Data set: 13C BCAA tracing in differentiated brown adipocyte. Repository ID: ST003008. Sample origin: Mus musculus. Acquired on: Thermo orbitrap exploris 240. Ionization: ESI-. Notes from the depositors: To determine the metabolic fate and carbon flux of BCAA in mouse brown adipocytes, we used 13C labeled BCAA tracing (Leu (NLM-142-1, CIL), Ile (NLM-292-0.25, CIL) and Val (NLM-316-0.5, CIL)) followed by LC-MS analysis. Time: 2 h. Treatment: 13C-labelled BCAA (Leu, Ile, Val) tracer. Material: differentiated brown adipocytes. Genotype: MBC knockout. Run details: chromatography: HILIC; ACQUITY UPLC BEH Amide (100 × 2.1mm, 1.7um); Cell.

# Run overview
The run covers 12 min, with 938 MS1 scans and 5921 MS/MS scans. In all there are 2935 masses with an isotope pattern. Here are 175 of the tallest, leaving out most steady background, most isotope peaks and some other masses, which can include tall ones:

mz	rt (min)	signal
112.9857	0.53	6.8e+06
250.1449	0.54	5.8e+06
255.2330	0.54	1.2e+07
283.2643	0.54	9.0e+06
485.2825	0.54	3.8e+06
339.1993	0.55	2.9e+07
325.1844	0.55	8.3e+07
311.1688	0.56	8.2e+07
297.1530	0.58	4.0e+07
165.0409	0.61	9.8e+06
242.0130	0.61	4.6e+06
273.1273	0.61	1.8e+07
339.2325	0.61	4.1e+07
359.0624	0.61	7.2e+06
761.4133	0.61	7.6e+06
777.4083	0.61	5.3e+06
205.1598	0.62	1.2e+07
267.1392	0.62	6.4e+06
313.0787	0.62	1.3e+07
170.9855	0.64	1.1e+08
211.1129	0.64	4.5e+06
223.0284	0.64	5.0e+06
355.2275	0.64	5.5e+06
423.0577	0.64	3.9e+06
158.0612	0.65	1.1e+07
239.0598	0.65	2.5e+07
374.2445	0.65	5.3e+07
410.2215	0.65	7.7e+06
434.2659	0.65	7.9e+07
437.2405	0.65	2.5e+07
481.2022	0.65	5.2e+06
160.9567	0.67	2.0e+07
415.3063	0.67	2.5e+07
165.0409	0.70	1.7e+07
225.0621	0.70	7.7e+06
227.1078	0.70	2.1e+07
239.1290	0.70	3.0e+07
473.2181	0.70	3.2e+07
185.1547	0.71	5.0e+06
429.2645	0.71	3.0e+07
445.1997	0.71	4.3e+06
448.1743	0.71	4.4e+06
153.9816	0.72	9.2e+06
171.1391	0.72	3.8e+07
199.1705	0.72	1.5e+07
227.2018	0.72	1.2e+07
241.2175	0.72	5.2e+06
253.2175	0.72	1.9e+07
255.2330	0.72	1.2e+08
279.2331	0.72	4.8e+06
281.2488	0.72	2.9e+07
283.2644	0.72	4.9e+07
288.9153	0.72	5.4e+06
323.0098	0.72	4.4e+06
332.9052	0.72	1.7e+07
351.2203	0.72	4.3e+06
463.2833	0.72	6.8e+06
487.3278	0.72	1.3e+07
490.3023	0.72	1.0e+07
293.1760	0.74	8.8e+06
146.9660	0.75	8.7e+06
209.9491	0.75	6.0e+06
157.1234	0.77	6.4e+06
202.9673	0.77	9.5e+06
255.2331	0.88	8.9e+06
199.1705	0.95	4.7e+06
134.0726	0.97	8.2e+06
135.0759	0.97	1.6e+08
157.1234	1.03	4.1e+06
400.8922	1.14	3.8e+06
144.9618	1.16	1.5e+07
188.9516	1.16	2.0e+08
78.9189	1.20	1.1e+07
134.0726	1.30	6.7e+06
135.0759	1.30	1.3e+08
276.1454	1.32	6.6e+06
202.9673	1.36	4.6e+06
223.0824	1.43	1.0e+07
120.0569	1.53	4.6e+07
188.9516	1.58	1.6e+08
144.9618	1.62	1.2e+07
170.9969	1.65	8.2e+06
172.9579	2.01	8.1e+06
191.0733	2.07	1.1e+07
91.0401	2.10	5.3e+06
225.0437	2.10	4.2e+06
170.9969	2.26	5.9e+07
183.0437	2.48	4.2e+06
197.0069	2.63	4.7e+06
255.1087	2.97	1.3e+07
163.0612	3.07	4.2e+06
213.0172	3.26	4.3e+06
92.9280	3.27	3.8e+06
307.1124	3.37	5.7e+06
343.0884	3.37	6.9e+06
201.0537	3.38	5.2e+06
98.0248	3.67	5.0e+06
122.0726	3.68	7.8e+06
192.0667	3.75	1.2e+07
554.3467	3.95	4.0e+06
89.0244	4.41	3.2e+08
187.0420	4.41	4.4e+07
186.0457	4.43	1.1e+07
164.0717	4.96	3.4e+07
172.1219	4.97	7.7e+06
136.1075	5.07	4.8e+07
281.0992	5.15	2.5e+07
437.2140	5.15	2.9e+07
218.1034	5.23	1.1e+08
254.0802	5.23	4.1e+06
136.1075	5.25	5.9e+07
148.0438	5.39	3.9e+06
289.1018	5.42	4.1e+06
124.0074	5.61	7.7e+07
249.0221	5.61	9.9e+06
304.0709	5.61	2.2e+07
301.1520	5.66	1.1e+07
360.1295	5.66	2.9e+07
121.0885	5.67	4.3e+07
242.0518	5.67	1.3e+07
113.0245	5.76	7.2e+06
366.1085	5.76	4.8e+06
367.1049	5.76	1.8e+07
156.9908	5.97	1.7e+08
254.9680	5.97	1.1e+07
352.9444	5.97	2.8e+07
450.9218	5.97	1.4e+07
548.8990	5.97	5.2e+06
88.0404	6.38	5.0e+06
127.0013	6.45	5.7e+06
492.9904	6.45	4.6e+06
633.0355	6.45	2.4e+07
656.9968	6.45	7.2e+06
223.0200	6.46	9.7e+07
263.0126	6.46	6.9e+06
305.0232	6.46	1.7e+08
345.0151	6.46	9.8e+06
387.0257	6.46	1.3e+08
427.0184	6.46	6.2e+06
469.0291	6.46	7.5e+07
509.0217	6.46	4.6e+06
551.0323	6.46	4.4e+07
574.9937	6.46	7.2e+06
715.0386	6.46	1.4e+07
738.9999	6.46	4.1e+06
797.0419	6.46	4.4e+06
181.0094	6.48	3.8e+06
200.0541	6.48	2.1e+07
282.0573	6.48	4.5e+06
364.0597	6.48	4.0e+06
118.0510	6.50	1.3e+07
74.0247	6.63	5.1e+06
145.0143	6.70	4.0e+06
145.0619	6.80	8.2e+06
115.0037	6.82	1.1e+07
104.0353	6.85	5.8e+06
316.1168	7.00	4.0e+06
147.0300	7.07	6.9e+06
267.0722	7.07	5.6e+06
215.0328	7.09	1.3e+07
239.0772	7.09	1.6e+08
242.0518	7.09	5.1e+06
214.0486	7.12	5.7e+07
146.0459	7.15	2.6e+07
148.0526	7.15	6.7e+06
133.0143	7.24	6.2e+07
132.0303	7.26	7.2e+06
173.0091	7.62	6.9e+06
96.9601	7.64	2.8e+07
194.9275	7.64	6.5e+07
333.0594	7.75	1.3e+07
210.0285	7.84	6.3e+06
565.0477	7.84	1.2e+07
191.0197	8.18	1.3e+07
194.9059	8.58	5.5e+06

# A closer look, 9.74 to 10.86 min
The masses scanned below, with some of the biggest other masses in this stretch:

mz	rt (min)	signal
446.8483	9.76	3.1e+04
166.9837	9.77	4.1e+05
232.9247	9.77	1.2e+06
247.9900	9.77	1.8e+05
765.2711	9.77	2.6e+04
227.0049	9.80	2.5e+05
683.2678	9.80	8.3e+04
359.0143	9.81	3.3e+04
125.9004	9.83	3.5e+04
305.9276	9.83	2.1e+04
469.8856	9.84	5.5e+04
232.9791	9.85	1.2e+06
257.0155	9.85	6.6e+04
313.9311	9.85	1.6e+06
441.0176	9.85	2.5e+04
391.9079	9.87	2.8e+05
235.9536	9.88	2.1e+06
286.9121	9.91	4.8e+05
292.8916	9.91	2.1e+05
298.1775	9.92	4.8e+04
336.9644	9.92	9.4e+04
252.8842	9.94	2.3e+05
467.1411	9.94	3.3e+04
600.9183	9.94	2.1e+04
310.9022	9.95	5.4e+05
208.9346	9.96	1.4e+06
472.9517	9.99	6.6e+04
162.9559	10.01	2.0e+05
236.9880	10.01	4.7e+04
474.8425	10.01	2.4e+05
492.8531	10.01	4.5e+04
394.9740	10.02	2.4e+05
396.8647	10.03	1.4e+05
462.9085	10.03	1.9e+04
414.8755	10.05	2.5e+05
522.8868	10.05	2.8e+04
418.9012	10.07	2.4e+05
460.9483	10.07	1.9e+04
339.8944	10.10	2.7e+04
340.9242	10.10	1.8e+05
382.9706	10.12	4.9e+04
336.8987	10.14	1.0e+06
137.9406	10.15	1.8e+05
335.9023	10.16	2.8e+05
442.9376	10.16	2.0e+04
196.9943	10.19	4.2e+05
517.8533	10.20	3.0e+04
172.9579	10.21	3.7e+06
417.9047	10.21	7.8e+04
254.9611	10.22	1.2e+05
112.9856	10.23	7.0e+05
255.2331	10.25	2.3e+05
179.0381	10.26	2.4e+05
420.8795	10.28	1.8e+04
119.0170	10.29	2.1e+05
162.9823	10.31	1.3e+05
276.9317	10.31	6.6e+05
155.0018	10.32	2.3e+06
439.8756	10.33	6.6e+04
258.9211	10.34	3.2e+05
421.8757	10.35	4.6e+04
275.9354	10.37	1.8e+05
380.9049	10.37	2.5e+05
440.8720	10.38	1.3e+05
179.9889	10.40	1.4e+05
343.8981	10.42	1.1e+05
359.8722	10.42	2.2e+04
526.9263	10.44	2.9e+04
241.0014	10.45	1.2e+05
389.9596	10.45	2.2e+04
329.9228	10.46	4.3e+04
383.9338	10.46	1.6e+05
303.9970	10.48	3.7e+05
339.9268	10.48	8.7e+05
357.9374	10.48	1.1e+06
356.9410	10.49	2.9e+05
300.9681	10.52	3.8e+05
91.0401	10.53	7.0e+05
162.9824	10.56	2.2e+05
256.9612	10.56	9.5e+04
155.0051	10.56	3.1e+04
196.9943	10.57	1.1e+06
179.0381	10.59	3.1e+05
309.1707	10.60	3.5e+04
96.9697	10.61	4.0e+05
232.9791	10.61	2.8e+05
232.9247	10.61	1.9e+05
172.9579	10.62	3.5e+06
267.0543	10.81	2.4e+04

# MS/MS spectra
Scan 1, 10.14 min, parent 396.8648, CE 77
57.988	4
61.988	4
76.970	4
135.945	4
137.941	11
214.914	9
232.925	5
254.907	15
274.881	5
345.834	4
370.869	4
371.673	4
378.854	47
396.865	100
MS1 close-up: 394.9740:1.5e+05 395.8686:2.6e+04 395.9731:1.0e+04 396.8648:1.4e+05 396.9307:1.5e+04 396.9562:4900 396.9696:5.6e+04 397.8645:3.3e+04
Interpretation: Likely inorganic or metal-containing ion. Estimated probability 0.65.

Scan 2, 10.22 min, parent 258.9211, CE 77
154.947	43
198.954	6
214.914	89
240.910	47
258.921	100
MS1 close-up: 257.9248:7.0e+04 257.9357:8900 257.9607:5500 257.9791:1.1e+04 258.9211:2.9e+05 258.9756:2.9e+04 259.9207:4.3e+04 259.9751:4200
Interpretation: Likely inorganic or metal-containing ion. Estimated probability 0.80.

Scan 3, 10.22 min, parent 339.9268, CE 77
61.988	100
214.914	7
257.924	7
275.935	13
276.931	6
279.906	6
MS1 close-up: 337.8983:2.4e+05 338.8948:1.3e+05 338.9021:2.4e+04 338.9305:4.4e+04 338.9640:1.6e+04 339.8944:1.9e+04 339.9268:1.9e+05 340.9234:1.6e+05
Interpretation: Likely inorganic or metal-containing ion. This scan alone may not settle the call. Estimated probability 0.78.

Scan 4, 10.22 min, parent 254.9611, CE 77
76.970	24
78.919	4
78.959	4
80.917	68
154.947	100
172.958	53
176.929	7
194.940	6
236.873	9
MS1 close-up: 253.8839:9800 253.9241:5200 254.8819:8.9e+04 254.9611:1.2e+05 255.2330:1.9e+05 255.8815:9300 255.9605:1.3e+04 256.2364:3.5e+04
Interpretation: Likely inorganic or metal-containing ion. Estimated probability 0.80. The spectrum may be mixed.

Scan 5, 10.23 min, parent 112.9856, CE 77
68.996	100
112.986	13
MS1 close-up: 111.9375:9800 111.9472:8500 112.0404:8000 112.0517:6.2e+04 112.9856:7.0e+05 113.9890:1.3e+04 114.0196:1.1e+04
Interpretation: Likely Trifluoroacetic acid, O=C(O)C(F)(F)F (C2HF3O2, [M-H]-). Estimated probability 0.82. Likely class: Carboxylic acids and derivatives.
Fragment ions:
  112.986 precursor
  68.996 CF3- loss of CO2
Candidates for C2HF3O2 [M-H]-, with the chance of each:
  Trifluoroacetic acid, O=C(O)C(F)(F)F (82%)
  none of these (18%)

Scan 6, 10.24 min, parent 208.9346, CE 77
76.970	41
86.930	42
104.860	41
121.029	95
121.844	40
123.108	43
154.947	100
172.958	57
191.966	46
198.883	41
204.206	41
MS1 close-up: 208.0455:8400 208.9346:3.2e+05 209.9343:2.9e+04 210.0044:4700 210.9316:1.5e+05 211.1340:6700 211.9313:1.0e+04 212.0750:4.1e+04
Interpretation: Likely inorganic or metal-containing ion. Estimated probability 0.65.

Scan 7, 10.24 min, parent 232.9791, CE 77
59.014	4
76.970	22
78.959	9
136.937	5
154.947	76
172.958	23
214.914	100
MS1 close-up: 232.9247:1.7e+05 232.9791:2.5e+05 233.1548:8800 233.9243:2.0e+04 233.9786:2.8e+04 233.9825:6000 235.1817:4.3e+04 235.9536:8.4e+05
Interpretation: Likely inorganic or metal-containing ion. Estimated probability 0.80.

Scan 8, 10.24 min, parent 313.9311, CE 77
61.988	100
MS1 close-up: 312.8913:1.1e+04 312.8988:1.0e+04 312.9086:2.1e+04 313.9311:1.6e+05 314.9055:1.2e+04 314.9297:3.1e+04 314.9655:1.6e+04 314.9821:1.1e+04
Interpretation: Likely inorganic or metal-containing ion. This scan alone may not settle the call. Estimated probability 0.78.

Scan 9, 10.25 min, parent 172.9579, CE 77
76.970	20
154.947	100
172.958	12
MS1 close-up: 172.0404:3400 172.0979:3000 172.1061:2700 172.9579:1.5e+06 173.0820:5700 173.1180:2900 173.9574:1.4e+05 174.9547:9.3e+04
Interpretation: Likely inorganic or metal-containing ion. Estimated probability 0.80.

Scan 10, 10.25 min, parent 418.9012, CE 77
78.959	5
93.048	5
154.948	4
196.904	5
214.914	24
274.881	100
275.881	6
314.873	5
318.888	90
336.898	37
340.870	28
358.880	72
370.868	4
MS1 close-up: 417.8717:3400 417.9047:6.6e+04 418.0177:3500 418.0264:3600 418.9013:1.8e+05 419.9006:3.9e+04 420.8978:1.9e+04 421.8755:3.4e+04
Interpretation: Likely inorganic or metal-containing ion. Estimated probability 0.80.

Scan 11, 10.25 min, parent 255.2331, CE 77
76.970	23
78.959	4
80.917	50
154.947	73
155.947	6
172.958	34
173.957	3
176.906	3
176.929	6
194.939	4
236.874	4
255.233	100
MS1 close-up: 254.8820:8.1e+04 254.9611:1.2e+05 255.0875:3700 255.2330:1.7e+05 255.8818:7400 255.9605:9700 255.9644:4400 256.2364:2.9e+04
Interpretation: Ion formula C16H31O2-; adduct and structure open. Much of the strong signal is not assigned to this ion. The spectrum may be mixed.

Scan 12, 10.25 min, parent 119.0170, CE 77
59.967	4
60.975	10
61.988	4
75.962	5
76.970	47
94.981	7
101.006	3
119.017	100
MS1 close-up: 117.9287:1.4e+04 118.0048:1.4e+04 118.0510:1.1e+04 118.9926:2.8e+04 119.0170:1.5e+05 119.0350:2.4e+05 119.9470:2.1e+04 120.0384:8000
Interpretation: Likely inorganic or metal-containing ion. Estimated probability 0.80. The spectrum may be mixed.

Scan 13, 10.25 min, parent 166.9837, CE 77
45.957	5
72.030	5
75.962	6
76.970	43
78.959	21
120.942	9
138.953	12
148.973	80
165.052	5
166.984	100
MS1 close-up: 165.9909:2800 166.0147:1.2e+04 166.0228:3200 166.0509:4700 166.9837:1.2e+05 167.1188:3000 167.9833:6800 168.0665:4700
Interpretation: Likely inorganic or metal-containing ion. Estimated probability 0.80.

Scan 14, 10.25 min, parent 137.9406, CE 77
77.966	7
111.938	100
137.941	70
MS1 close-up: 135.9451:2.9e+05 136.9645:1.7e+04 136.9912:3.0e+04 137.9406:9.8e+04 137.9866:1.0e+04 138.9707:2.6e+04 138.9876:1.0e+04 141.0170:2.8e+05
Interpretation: Likely inorganic or metal-containing ion. This scan alone may not settle the call. Estimated probability 0.78.

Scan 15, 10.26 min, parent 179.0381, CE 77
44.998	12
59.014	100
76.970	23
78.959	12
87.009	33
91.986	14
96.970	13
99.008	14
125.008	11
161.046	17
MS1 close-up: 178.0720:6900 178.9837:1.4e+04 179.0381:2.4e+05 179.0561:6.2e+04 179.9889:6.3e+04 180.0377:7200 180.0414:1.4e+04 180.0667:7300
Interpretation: C6H11O4S-; most likely C6H12O4S as [M-H]-. No structure assigned. This scan alone may not settle the call. Estimated probability 0.75.
Fragment ions:
  99.008 C4H3O3-
  87.009 C3H3O3- loss of C3H8OS
  76.970 CHO2S- loss of C5H10O2
  59.014 C2H3O2- loss of C4H8O2S
  44.998 CHO2- loss of C5H10O2S

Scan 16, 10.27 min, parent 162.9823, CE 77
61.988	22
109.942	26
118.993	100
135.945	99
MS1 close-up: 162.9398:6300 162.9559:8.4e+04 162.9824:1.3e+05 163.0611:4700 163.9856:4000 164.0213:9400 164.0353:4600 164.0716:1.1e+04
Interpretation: Best ion formula, uncertain: C3F5O2-. Much of the strong signal is not assigned to this ion.

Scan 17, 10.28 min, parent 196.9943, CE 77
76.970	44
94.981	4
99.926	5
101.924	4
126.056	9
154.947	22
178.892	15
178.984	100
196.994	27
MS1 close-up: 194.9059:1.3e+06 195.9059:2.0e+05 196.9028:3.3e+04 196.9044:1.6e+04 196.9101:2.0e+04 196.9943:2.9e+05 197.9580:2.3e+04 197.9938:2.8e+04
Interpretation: Likely inorganic or metal-containing ion. Estimated probability 0.80.

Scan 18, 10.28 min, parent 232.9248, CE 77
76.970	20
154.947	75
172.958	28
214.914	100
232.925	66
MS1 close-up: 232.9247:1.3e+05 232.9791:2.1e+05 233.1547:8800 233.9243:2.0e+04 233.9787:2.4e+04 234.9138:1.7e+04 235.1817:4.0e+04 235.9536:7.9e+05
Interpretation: Likely inorganic or metal-containing ion. Estimated probability 0.80. The spectrum may be mixed.

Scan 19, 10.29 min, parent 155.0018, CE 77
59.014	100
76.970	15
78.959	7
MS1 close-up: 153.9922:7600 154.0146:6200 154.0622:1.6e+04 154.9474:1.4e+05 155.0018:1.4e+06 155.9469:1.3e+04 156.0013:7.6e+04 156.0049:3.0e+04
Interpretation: Likely inorganic or metal-containing ion. This scan alone may not settle the call. Estimated probability 0.78.

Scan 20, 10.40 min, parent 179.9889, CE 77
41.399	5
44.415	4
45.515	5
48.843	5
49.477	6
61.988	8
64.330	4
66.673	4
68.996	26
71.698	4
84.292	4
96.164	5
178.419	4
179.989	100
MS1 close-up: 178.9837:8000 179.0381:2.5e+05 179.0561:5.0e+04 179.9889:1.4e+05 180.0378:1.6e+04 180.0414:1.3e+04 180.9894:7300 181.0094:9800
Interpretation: Best ion formula, uncertain: C3F6NO-.

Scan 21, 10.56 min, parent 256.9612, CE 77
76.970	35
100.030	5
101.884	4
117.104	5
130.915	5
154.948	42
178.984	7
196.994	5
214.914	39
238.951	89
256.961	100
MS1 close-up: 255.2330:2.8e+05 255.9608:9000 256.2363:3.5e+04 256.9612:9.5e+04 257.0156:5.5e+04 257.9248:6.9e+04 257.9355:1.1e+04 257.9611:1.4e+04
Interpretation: Likely inorganic or metal-containing ion. Estimated probability 0.80. The spectrum may be mixed.

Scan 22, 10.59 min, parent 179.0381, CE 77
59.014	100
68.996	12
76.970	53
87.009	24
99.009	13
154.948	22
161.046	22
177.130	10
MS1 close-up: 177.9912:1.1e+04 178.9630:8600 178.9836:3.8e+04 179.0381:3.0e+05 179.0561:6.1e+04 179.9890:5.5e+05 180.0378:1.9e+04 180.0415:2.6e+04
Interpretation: C6H11O4S-; most likely C6H12O4S as [M-H]-. No structure assigned. This scan alone may not settle the call. Estimated probability 0.75.
Fragment ions:
  99.009 C4H3O3-
  87.009 C3H3O3- loss of C3H8OS
  76.970 CHO2S- loss of C5H10O2
  59.014 C2H3O2- loss of C4H8O2S

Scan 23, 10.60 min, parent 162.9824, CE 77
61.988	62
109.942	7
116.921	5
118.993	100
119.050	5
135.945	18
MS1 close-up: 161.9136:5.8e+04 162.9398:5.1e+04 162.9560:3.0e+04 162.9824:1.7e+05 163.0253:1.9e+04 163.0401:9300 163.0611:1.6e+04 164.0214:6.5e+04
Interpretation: Best ion formula, uncertain: C3F5O2-. Estimated probability 0.87.
Fragment ions:
  118.993 C2F5- loss of CO2

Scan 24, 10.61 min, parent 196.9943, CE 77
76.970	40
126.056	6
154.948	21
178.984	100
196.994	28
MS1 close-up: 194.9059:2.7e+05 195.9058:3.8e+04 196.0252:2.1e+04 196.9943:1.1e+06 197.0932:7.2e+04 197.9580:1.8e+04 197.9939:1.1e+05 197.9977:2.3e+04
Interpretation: Likely inorganic or metal-containing ion. Estimated probability 0.80.

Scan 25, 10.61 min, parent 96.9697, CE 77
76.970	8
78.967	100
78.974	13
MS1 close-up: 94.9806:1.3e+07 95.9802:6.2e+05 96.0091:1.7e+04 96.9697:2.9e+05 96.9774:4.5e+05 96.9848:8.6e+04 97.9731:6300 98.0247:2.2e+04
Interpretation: Likely inorganic or metal-containing ion. Estimated probability 0.80. The spectrum may be mixed.

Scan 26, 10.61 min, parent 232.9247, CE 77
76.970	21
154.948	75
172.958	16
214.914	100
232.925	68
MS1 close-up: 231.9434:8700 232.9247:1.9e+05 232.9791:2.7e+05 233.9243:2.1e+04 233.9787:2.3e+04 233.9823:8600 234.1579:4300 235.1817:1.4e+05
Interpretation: Likely inorganic or metal-containing ion. Estimated probability 0.80. The spectrum may be mixed.

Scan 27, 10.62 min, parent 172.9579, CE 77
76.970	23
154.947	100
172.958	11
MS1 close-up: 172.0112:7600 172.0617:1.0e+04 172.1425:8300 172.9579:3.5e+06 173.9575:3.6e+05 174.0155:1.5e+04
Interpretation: Likely inorganic or metal-containing ion. Estimated probability 0.80.

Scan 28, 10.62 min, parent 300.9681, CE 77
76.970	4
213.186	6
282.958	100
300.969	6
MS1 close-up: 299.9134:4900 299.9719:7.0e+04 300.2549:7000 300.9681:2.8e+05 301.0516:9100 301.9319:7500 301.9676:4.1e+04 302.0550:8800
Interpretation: Likely inorganic or metal-containing ion. Estimated probability 0.80.

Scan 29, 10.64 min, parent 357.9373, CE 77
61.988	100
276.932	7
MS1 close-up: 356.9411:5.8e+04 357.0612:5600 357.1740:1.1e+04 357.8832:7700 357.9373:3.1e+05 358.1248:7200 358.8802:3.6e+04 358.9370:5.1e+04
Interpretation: Tentative formulas, best first: C7H6NO12P2- 0.21. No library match.

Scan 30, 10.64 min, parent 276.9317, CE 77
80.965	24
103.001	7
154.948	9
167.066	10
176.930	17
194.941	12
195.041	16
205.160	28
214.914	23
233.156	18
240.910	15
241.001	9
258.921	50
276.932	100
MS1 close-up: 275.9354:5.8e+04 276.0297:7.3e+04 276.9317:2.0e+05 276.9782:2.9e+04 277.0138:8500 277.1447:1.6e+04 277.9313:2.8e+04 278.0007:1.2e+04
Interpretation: Likely inorganic or metal-containing ion. Estimated probability 0.80.

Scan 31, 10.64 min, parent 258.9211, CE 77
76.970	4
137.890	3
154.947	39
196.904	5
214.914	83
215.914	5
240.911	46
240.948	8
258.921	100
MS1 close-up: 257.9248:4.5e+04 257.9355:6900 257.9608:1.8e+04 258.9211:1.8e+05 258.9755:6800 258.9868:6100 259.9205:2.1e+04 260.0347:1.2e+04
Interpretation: Likely inorganic or metal-containing ion. Estimated probability 0.80.

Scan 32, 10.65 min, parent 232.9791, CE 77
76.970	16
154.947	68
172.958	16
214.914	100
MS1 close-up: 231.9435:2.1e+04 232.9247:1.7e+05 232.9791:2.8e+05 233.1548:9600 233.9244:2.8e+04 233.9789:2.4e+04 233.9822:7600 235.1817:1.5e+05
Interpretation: Likely inorganic or metal-containing ion. Estimated probability 0.80.

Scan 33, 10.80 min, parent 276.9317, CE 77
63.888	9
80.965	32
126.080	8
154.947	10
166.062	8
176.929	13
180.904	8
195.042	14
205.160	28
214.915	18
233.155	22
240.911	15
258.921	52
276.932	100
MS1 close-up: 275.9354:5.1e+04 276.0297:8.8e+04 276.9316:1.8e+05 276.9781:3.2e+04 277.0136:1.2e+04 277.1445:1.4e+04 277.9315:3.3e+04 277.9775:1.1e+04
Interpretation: Likely inorganic or metal-containing ion. Estimated probability 0.80.

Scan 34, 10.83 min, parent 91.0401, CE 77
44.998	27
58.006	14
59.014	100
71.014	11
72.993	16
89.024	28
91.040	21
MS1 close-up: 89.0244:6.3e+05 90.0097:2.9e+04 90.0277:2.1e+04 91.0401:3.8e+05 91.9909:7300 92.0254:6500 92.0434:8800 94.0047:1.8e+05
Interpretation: [M-H]- of C3H8O3; best candidate, uncertain: Glycerol, OCC(O)CO. Estimated probability 0.67. Likely class: Organooxygen compounds.
Fragment ions:
  91.040 precursor
  59.014 C2H3O2- loss of CH4O
  44.998 CHO2- loss of C2H6O
Candidates for C3H8O3 [M-H]-, with the chance of each:
  Glycerol, OCC(O)CO (67%)
  none of these (33%)

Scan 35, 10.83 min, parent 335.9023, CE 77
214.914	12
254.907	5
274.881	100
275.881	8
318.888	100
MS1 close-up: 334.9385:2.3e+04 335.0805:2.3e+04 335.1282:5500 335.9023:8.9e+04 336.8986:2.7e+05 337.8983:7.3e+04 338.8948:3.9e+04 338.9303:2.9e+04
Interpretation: Likely inorganic or metal-containing ion. Estimated probability 0.80.

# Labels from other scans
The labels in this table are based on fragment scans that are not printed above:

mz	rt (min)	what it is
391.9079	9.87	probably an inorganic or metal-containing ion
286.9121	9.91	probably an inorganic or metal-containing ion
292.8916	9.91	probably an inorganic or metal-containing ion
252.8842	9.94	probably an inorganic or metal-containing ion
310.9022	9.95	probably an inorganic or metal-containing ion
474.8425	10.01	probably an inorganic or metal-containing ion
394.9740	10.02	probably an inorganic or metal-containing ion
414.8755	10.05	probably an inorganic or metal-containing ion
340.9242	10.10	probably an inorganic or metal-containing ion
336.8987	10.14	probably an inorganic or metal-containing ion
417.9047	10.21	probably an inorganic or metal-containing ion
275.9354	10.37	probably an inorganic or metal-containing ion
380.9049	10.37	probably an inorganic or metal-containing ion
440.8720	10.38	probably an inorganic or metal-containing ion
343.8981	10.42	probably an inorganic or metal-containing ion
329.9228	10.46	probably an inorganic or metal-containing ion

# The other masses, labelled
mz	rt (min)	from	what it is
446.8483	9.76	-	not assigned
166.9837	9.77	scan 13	probably an inorganic or metal-containing ion
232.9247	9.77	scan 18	probably an inorganic or metal-containing ion
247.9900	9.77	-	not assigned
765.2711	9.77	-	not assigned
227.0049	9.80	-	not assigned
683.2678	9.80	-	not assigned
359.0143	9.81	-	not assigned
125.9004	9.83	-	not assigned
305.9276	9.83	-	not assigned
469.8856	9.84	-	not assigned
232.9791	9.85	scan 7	probably an inorganic or metal-containing ion
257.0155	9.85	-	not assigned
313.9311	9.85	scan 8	probably an inorganic or metal-containing ion
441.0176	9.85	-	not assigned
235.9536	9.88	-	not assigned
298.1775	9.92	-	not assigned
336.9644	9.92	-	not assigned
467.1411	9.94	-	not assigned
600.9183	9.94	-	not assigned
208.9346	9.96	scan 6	probably an inorganic or metal-containing ion
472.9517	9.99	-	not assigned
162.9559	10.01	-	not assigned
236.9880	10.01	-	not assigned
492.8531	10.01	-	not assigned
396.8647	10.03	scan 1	probably an inorganic or metal-containing ion
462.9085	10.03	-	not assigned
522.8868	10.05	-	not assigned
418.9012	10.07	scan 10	probably an inorganic or metal-containing ion
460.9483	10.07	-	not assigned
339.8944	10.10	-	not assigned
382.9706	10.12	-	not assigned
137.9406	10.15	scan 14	probably an inorganic or metal-containing ion
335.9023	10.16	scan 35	probably an inorganic or metal-containing ion
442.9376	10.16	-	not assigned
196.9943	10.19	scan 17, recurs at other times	probably an inorganic or metal-containing ion (perhaps background, or a peak's tail)
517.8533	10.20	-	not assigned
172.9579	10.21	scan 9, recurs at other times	probably an inorganic or metal-containing ion (perhaps background, or a peak's tail)
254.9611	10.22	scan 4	probably an inorganic or metal-containing ion
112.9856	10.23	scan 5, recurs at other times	likely Trifluoroacetic acid, C2HF3O2 [M-H]-, usually a lab contaminant (perhaps background, or a peak's tail)
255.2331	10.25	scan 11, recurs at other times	probably C16H31O2- (the spectrum may be mixed) (perhaps background, or a peak's tail)
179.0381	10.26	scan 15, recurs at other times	probably C6H12O4S [M-H]- (perhaps background, or a peak's tail)
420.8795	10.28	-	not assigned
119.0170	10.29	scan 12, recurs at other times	probably an inorganic or metal-containing ion (perhaps background, or a peak's tail)
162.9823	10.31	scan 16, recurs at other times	tentatively C3F5O2- (the spectrum may be mixed) (perhaps background, or a peak's tail)
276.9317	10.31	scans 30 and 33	probably an inorganic or metal-containing ion
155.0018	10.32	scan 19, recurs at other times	probably an inorganic or metal-containing ion (perhaps background, or a peak's tail)
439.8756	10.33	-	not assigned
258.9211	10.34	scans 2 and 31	probably an inorganic or metal-containing ion
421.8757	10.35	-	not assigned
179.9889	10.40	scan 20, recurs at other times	tentatively C3F6NO- (perhaps background, or a peak's tail)
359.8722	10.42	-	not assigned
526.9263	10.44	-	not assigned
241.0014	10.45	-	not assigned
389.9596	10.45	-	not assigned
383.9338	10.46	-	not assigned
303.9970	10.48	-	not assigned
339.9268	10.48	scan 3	probably an inorganic or metal-containing ion
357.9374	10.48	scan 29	not assigned
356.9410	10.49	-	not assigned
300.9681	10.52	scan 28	probably an inorganic or metal-containing ion
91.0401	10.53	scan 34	tentatively Glycerol, C3H8O3 [M-H]-
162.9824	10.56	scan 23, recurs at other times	tentatively C3F5O2- (perhaps background, or a peak's tail)
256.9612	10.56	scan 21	probably an inorganic or metal-containing ion
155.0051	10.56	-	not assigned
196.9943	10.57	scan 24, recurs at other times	probably an inorganic or metal-containing ion (perhaps background, or a peak's tail)
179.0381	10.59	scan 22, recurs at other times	probably C6H12O4S [M-H]- (perhaps background, or a peak's tail)
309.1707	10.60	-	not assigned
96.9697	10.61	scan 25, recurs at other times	probably an inorganic or metal-containing ion (perhaps background, or a peak's tail)
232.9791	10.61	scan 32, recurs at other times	probably an inorganic or metal-containing ion (perhaps background, or a peak's tail)
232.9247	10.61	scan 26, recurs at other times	probably an inorganic or metal-containing ion (perhaps background, or a peak's tail)
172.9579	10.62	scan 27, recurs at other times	probably an inorganic or metal-containing ion (perhaps background, or a peak's tail)
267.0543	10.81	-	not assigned